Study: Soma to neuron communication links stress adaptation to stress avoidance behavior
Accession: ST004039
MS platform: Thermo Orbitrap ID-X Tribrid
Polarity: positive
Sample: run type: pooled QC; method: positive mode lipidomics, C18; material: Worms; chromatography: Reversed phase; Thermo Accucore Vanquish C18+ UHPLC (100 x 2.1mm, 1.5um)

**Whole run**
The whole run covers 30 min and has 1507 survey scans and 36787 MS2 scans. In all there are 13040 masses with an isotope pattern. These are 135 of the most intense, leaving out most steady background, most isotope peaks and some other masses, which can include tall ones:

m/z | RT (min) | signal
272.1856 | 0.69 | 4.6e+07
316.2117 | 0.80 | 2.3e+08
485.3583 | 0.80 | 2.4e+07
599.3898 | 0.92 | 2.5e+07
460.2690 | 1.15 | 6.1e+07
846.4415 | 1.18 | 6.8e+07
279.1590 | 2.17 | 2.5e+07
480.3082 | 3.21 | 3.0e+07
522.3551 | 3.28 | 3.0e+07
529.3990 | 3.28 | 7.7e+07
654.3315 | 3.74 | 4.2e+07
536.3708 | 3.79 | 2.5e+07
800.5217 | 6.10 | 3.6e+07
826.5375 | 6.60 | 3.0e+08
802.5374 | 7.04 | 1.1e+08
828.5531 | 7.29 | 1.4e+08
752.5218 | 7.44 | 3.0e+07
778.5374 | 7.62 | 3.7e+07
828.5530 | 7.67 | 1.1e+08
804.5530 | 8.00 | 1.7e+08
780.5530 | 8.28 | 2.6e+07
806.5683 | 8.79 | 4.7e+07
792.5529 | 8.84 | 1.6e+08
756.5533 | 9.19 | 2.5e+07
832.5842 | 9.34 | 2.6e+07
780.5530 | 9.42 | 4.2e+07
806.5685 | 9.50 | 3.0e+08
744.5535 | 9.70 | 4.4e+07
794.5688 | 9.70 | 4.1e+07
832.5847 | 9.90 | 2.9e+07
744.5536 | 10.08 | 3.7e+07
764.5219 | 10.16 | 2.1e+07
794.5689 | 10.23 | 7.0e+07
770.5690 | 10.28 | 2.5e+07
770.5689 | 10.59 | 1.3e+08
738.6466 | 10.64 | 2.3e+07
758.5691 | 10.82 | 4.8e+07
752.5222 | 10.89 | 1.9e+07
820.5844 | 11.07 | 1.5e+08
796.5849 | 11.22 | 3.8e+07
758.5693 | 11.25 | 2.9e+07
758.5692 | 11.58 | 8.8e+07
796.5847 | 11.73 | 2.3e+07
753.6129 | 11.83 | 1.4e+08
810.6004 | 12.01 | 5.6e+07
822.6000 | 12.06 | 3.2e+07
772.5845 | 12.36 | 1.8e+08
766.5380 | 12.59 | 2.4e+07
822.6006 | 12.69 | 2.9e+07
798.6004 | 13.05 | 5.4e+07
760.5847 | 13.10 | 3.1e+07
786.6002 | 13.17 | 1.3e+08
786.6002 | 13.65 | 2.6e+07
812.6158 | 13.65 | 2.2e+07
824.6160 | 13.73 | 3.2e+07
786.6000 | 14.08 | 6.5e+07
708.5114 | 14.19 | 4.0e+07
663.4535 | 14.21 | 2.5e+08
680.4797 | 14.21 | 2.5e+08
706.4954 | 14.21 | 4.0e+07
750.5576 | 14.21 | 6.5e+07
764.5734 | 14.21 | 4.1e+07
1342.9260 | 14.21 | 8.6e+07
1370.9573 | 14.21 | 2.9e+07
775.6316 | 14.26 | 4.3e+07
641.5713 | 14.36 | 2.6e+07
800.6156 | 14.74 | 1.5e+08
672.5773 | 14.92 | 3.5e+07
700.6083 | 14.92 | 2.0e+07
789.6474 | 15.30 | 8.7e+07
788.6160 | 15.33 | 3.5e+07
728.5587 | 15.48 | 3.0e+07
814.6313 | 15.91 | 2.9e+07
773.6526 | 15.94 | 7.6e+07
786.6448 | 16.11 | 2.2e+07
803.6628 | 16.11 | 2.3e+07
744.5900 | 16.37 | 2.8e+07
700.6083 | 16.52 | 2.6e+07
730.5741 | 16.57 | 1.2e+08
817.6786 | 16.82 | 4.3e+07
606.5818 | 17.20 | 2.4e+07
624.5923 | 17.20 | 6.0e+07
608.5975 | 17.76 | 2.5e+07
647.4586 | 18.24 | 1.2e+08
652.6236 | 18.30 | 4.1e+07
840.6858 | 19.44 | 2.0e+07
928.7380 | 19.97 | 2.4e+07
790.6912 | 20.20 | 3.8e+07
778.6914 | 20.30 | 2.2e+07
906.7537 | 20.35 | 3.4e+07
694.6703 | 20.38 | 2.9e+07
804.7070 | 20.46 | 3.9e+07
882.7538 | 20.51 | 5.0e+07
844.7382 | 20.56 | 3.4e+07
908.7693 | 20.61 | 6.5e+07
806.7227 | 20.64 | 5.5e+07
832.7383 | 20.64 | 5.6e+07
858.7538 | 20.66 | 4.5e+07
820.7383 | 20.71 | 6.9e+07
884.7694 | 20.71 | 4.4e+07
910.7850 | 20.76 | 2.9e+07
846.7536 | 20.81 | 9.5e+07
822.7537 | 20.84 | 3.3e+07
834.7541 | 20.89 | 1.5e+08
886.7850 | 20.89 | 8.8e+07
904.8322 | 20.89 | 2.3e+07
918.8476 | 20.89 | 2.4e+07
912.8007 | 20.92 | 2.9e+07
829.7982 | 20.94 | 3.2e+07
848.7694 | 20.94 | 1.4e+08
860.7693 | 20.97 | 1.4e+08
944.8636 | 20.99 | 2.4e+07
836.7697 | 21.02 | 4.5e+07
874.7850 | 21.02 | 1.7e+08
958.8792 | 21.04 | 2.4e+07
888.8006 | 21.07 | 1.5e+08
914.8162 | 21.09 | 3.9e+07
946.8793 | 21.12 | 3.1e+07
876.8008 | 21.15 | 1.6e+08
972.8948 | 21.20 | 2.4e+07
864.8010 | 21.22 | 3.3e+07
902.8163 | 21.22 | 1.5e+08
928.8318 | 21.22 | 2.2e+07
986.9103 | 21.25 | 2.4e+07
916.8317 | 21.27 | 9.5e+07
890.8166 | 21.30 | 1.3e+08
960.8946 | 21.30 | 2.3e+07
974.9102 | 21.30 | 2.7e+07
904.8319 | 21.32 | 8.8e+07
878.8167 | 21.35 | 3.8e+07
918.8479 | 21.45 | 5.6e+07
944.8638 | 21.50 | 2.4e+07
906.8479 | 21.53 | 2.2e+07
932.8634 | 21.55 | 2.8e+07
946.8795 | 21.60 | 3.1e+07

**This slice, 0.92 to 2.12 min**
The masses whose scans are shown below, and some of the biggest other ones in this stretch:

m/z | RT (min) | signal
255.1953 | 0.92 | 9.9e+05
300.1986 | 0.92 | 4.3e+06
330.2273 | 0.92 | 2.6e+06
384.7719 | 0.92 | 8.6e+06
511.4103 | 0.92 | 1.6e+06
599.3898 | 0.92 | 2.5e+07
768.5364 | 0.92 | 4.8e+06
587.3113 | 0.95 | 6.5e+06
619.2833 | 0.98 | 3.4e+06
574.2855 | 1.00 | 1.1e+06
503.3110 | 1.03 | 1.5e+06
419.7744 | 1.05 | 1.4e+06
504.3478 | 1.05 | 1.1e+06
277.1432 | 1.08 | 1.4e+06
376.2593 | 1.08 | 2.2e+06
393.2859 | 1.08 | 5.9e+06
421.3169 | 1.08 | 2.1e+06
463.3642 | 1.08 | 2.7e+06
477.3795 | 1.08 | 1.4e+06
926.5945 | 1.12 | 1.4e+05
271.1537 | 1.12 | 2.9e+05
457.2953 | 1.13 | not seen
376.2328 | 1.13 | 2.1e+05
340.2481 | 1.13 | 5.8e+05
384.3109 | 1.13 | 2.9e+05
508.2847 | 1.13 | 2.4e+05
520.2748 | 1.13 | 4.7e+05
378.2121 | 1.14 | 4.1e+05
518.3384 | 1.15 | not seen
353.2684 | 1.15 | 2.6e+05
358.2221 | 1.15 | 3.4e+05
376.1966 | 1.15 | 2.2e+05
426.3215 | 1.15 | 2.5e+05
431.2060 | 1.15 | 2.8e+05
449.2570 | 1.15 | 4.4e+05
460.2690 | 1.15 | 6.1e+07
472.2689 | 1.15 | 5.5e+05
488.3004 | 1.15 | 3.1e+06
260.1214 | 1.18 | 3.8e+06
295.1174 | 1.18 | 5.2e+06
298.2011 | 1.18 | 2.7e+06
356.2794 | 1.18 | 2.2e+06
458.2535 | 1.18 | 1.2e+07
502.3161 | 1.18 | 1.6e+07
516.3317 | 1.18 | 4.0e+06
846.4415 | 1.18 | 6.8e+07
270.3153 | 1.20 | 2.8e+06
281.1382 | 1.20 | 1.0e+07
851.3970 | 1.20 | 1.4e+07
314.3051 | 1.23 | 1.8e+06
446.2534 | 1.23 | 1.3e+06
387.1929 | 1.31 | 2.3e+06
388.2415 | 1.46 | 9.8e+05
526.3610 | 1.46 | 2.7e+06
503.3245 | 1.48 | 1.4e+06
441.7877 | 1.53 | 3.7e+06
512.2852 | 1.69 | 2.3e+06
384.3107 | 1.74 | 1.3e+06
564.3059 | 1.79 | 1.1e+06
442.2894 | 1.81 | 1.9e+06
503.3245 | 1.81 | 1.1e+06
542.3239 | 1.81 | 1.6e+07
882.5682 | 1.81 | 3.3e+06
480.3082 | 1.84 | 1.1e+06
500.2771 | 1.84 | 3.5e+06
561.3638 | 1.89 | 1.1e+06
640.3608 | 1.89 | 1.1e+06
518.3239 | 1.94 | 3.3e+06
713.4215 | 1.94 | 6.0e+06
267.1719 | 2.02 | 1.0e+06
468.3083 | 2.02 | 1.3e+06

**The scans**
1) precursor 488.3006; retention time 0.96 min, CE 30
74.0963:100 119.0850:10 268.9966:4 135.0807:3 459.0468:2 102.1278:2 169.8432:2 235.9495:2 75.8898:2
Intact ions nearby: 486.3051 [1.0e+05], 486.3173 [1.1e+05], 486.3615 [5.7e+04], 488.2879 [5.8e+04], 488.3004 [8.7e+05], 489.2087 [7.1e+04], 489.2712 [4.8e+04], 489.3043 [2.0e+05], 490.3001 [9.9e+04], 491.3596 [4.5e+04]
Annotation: Best ion formula, uncertain: C28H42NO6+. This scan alone may not settle the call. Confidence 0.79.
Assigned peaks: m/z 74.0963 C4H12N+; m/z 119.0850 C9H11+

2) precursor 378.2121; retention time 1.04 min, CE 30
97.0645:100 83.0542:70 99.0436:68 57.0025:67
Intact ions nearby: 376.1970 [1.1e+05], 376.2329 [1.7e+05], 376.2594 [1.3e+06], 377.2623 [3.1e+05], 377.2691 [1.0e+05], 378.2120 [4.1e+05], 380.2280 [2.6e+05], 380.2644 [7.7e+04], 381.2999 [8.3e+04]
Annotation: C17H32NO8+; most likely C17H28O8 as [M+NH4]+. No structure assigned. This scan alone may not settle the call. Confidence 0.86.
Ranked candidates for C17H28O8 [M+NH4]+: C(OCC(COCC1CO1)(COCC1CO1)COCC1CO1)C1CO1 (34%); CCC(=O)OCC(COC(=O)CC)(COC(=O)CC)COC(=O)CC (5%); none of these (61%)
Assigned peaks: m/z 97.0645 C6H9O+; m/z 99.0436 C5H7O2+

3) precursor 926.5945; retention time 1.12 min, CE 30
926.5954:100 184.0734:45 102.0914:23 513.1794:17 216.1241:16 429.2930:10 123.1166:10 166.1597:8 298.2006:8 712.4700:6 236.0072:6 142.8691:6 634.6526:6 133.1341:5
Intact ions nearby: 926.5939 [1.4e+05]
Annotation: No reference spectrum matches. No confident formula. Small ions: 123.1166 C9H15+, 102.0914 C5H12NO+.

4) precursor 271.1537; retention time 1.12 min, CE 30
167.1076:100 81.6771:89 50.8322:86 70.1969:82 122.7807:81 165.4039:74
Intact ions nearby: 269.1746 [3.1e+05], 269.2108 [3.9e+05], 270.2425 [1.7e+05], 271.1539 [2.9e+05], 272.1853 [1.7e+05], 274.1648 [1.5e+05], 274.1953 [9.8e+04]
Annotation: Best ion formula, uncertain: C14H23O5+. Another ion of the same compound would help confirm this. Much of the strong signal is not assigned to this ion.

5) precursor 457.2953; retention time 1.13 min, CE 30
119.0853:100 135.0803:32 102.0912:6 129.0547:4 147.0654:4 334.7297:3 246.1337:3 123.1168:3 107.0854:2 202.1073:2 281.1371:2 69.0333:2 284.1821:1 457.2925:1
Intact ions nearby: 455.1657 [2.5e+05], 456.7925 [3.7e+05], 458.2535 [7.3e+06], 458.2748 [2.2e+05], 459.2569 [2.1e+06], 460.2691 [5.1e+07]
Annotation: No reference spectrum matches. No confident formula. Small ions: 135.0803 C9H11O+, 119.0853 C9H11+, 102.0912 C5H12NO+.

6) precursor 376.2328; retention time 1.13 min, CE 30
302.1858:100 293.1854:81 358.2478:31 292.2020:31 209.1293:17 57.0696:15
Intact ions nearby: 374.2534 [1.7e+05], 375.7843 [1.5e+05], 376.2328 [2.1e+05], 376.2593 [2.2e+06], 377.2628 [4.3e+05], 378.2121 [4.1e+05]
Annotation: Best ion formula, uncertain: C18H34NO7+. This scan alone may not settle the call. The spectrum may be mixed.

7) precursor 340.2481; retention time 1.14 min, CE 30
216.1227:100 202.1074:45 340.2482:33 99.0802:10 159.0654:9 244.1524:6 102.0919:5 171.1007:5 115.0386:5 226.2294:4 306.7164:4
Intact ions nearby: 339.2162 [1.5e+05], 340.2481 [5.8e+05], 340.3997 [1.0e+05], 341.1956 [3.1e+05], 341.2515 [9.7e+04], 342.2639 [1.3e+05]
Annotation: The ion is C19H34NO4+. This scan alone may not settle the call. Confidence 0.94.
Ranked candidates for C19H33NO4 [M+H]+: C1CC(COC2CCC3C2OCCN3CC2CCOCC2)CCO1 (15%); none of these (85%)
Assigned peaks: m/z 99.0802 C6H11O+; m/z 102.0919 C5H12NO+; m/z 115.0386 C5H7O3+; m/z 159.0654 C7H11O4+; m/z 171.1007 C9H15O3+; m/z 202.1074 C9H16NO4+; m/z 216.1227 C10H18NO4+; m/z 340.2482 C19H34NO4+ precursor

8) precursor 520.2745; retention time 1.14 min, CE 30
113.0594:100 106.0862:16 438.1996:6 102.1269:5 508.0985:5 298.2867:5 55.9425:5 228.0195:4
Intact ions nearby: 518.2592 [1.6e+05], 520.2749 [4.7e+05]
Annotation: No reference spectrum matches. Ranked ion formulas (unconfirmed): C24H42NO11+, score 0.36. Small ions: 113.0594 C6H9O2+, 106.0862 C4H12NO2+.

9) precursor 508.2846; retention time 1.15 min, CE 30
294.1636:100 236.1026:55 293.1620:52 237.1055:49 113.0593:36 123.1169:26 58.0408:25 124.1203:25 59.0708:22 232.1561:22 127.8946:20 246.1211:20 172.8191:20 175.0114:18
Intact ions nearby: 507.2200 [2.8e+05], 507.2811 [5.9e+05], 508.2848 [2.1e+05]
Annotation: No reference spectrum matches. No confident formula. Small ions: 123.1169 C9H15+, 113.0593 C6H9O2+.

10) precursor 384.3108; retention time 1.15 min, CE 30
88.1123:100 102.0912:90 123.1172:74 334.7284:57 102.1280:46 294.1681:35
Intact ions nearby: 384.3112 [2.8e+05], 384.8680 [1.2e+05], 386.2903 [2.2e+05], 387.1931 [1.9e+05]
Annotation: Best ion formula, uncertain: C22H42NO4+. This scan alone may not settle the call. Confidence 0.79.
Assigned peaks: m/z 88.1123 C5H14N+; m/z 102.0912 C5H12NO+; m/z 102.1280 C6H16N+; m/z 123.1172 C9H15+

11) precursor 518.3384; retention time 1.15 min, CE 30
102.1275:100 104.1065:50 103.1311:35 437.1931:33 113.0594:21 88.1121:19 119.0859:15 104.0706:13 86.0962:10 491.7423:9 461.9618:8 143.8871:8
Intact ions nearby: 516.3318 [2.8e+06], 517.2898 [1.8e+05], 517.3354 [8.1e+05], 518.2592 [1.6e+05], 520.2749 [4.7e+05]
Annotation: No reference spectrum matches. No confident formula. Small ions: 113.0594 C6H9O2+, 104.1065 C5H14NO+, 104.0706 C4H10NO2+, 102.1275 C6H16N+, 88.1121 C5H14N+, 86.0962 C5H12N+. Possible markers: 104.1065 (choline).

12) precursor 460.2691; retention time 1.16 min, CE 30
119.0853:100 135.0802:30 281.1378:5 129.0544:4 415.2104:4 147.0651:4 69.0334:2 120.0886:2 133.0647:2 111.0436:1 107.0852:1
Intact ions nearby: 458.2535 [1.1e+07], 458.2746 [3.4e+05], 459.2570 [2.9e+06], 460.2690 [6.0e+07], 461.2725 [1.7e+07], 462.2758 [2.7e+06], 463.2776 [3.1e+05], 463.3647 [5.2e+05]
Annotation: Formula only (level 4): ion C26H38NO6+; adduct uncertain.
Assigned peaks: m/z 119.0853 C9H11+; m/z 129.0544 C6H9O3+; m/z 135.0802 C9H11O+; m/z 281.1378 C15H21O5+; m/z 415.2104 C24H31O6+ (loss of C2H7N)

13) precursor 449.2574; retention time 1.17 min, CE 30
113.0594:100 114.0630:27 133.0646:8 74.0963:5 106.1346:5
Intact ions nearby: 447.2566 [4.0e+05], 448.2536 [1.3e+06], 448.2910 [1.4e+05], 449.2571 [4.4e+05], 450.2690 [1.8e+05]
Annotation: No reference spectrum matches. No confident formula. Small ions: 113.0594 C6H9O2+, 74.0963 C4H12N+.

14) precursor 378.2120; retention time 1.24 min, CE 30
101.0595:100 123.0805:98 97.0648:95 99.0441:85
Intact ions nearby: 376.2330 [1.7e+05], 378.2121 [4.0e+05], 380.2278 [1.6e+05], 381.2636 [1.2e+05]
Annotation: Best ion formula, uncertain: C17H32NO8+. Confidence 0.80.
Assigned peaks: m/z 97.0648 C6H9O+; m/z 99.0441 C5H7O2+; m/z 101.0595 C5H9O2+; m/z 123.0805 C8H11O+

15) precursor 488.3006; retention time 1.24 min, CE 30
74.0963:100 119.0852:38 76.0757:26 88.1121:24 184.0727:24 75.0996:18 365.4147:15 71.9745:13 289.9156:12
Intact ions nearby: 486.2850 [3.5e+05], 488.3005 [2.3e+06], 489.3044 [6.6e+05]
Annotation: Best ion formula, uncertain: C28H42NO6+. This scan alone may not settle the call. Confidence 0.79.
Assigned peaks: m/z 74.0963 C4H12N+; m/z 76.0757 C3H10NO+; m/z 88.1121 C5H14N+; m/z 119.0852 C9H11+

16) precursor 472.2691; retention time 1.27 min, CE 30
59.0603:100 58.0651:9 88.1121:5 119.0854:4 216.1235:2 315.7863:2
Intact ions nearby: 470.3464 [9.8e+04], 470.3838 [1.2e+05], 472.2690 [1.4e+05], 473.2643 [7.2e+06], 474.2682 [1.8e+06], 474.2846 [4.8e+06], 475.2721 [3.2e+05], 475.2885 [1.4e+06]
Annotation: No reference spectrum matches. No confident formula. Small ions: 59.0603 C2H7N2+, 58.0651 C3H8N+.

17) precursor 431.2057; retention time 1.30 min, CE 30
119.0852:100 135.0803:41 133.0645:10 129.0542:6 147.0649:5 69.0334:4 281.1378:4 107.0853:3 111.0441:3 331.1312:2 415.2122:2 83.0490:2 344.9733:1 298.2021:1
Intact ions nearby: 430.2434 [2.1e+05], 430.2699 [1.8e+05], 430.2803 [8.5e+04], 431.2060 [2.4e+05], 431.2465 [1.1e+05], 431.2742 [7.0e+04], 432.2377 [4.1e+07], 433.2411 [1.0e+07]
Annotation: Best ion formula, uncertain: C24H31O7+. Confidence 0.58. The spectrum may be mixed.
Assigned peaks: m/z 69.0334 C4H5O+; m/z 119.0852 C9H11+; m/z 129.0542 C6H9O3+; m/z 133.0645 C9H9O+; m/z 135.0803 C9H11O+; m/z 147.0649 C6H11O4+

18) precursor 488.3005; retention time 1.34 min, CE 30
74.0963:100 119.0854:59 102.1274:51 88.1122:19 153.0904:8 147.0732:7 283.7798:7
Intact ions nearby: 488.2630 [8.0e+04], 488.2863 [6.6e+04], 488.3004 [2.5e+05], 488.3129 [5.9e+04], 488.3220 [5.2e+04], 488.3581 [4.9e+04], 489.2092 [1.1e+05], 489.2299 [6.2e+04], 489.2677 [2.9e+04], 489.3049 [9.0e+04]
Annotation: Best ion formula, uncertain: C28H42NO6+. This scan alone may not settle the call. Confidence 0.79. The spectrum may be mixed.
Assigned peaks: m/z 74.0963 C4H12N+; m/z 88.1122 C5H14N+; m/z 102.1274 C6H16N+; m/z 119.0854 C9H11+; m/z 153.0904 C9H13O2+

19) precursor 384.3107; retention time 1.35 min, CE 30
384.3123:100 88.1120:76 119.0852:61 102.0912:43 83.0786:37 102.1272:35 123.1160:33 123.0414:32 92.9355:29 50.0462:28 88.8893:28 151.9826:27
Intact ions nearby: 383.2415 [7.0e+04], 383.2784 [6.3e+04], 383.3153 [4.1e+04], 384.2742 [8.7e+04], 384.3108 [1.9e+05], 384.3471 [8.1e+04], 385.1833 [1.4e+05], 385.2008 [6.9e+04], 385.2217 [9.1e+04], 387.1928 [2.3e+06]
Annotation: Best ion formula, uncertain: C22H42NO4+. This scan alone may not settle the call. Confidence 0.88. The spectrum may be mixed.
Assigned peaks: m/z 88.1120 C5H14N+; m/z 102.0912 C5H12NO+; m/z 102.1272 C6H16N+; m/z 119.0852 C9H11+; m/z 123.1160 C9H15+; m/z 384.3123 C22H42NO4+ precursor

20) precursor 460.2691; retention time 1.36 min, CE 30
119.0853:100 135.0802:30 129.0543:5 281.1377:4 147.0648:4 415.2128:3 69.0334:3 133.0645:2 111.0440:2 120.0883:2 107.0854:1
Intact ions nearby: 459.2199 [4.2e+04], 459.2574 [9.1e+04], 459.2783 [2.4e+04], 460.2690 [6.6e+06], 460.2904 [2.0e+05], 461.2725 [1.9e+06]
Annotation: The ion is best explained as C26H38NO6+.
Assigned peaks: m/z 119.0853 C9H11+; m/z 129.0543 C6H9O3+; m/z 135.0802 C9H11O+

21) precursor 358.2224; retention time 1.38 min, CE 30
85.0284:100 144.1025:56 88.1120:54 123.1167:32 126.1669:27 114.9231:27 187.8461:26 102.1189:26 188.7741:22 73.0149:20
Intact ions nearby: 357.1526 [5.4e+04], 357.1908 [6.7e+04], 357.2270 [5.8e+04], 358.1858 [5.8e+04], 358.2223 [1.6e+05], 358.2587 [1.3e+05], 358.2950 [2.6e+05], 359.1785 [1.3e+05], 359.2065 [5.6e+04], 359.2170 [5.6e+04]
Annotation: Best ion formula, uncertain: C18H32NO6+. This scan alone may not settle the call. Confidence 0.83. The spectrum may be mixed.
Assigned peaks: m/z 85.0284 C4H5O2+; m/z 88.1120 C5H14N+; m/z 123.1167 C9H15+; m/z 144.1025 C7H14NO2+

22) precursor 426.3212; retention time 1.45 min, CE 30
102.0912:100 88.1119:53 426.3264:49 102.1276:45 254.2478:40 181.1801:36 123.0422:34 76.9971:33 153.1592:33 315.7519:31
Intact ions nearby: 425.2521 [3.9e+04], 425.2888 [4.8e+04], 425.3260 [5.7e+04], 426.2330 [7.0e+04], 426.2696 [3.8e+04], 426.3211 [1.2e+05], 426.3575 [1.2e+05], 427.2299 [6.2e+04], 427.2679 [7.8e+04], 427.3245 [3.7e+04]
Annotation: Best ion formula, uncertain: C24H44NO5+. Confidence 0.66. The spectrum may be mixed.
Ranked candidates for C24H40O5 [M+NH4]+: Muricholic acid, CC(CCC(=O)O)C1CCC2C3C(O)C(O)C4CC(O)CCC4(C)C3CCC12C (10%); none of these (90%)
Assigned peaks: m/z 88.1119 C5H14N+; m/z 102.0912 C5H12NO+; m/z 102.1276 C6H16N+; m/z 254.2478 C16H32NO+

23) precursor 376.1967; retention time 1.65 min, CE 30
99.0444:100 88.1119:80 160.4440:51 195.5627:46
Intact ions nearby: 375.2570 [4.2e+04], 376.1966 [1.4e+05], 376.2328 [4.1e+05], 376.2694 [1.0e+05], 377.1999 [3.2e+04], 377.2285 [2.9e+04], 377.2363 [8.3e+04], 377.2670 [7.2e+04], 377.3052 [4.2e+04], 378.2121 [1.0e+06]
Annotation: Best ion formula, uncertain: C17H30NO8+. This scan alone may not settle the call. Confidence 0.84. The spectrum may be mixed.
Assigned peaks: m/z 99.0444 C5H7O2+

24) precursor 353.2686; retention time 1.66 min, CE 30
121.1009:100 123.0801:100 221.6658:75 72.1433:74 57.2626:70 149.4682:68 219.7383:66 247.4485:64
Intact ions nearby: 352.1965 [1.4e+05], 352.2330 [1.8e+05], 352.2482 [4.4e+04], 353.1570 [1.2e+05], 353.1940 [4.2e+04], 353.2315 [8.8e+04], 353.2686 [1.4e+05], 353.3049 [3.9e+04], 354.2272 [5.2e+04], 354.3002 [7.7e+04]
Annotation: Best ion formula, uncertain: C21H37O4+. This scan alone may not settle the call. Much of the strong signal is not assigned to this ion. The spectrum may be mixed.

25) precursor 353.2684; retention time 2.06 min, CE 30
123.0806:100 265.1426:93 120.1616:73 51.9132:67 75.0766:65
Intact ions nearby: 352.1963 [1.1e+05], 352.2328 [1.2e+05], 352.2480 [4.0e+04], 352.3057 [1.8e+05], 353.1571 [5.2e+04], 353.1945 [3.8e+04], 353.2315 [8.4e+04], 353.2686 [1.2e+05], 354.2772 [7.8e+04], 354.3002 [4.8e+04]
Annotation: Best ion formula, uncertain: C21H37O4+. This scan alone may not settle the call. Much of the strong signal is not assigned to this ion. The spectrum may be mixed.

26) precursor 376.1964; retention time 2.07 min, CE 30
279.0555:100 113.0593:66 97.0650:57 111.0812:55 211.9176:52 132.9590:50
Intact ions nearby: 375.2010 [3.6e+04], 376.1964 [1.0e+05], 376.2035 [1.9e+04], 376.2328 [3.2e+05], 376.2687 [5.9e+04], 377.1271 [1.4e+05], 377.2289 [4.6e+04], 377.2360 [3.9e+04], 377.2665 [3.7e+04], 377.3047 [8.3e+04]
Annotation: Best ion formula, uncertain: C17H30NO8+. This scan alone may not settle the call. The spectrum may be mixed.

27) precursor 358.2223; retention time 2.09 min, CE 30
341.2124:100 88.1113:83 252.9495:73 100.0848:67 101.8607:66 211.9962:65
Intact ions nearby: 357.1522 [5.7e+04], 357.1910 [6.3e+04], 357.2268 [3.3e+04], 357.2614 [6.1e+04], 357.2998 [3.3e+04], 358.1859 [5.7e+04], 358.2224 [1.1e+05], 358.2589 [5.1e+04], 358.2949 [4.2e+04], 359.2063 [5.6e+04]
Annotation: Best ion formula, uncertain: C18H32NO6+. Another ion of the same compound would help confirm this. Much of the strong signal is not assigned to this ion. The spectrum may be mixed.

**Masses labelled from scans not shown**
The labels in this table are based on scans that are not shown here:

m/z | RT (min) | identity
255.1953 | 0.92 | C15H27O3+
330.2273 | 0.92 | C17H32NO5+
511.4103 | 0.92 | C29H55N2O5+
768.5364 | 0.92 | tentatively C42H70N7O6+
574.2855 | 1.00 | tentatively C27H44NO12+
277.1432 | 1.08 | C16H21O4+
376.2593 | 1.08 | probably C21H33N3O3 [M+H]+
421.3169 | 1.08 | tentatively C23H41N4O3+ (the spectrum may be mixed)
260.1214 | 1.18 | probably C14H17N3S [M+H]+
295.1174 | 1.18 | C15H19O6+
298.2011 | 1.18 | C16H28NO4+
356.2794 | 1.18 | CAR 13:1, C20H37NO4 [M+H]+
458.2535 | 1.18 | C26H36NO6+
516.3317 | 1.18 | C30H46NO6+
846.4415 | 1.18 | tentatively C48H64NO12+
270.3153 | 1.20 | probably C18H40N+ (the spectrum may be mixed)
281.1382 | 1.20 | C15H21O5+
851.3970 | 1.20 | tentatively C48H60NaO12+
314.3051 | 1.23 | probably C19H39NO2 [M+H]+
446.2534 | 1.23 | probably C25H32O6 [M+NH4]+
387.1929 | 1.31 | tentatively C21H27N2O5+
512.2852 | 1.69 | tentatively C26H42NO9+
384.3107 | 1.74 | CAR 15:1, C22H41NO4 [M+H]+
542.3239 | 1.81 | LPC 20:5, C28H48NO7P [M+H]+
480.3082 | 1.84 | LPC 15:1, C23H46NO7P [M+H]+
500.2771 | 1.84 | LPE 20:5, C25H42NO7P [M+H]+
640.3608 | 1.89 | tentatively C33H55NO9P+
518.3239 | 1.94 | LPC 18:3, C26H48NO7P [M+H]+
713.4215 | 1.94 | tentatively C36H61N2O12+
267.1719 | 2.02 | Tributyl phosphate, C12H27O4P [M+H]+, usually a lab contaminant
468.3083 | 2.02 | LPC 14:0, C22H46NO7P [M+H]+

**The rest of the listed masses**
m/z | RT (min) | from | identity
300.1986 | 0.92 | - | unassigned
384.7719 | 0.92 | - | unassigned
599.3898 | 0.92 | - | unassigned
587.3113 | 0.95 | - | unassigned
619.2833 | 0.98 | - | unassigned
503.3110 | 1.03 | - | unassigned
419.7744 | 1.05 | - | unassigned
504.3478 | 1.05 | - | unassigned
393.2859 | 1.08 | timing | probably [M+NH4]+ of the molecule that gives 376.2593 (C21H33N3O3)
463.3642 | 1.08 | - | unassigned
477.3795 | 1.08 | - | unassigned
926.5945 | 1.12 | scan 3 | unassigned
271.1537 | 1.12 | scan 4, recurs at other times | tentatively C14H23O5+ (the spectrum may be mixed) (perhaps background, or a peak's tail)
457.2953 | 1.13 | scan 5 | unassigned
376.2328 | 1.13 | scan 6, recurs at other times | tentatively C18H34NO7+ (the spectrum may be mixed) (perhaps background, or a peak's tail)
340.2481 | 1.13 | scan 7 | probably C19H34NO4+
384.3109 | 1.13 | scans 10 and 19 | tentatively C22H42NO4+
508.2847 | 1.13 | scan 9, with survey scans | probably an isotope peak of 507.2809
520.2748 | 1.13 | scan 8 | unassigned
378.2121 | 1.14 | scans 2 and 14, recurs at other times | probably C17H28O8 [M+NH4]+ (perhaps background, or a peak's tail)
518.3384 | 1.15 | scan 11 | unassigned
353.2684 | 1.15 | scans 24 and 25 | tentatively C21H37O4+ (the spectrum may be mixed)
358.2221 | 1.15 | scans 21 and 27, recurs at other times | tentatively C18H32NO6+ (the spectrum may be mixed) (perhaps background, or a peak's tail)
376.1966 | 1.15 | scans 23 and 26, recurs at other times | tentatively C17H30NO8+ (the spectrum may be mixed) (perhaps background, or a peak's tail)
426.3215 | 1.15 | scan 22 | tentatively C24H44NO5+ (the spectrum may be mixed)
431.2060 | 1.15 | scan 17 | tentatively C24H31O7+ (the spectrum may be mixed)
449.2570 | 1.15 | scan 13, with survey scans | probably an isotope peak of 446.2534
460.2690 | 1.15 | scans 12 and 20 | C26H38NO6+
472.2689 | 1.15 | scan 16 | unassigned
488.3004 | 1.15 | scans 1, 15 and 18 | tentatively C28H42NO6+
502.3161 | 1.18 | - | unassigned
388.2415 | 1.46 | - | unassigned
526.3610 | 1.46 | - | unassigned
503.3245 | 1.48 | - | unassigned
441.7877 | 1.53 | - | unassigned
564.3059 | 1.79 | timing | probably [M+Na]+ of the molecule that gives 542.3239 (LPC 20:5)
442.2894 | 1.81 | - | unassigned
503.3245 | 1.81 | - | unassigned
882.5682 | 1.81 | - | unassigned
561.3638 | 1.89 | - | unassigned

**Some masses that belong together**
- At 1.08 min, 2 masses probably come from one molecule, C21H33N3O3: 376.2593 [M+H]+ and 393.2859 [M+NH4]+.
- At 1.81 min, 2 masses probably come from one molecule, LPC 20:5 (C28H48NO7P): 542.3239 [M+H]+ and 564.3059 [M+Na]+.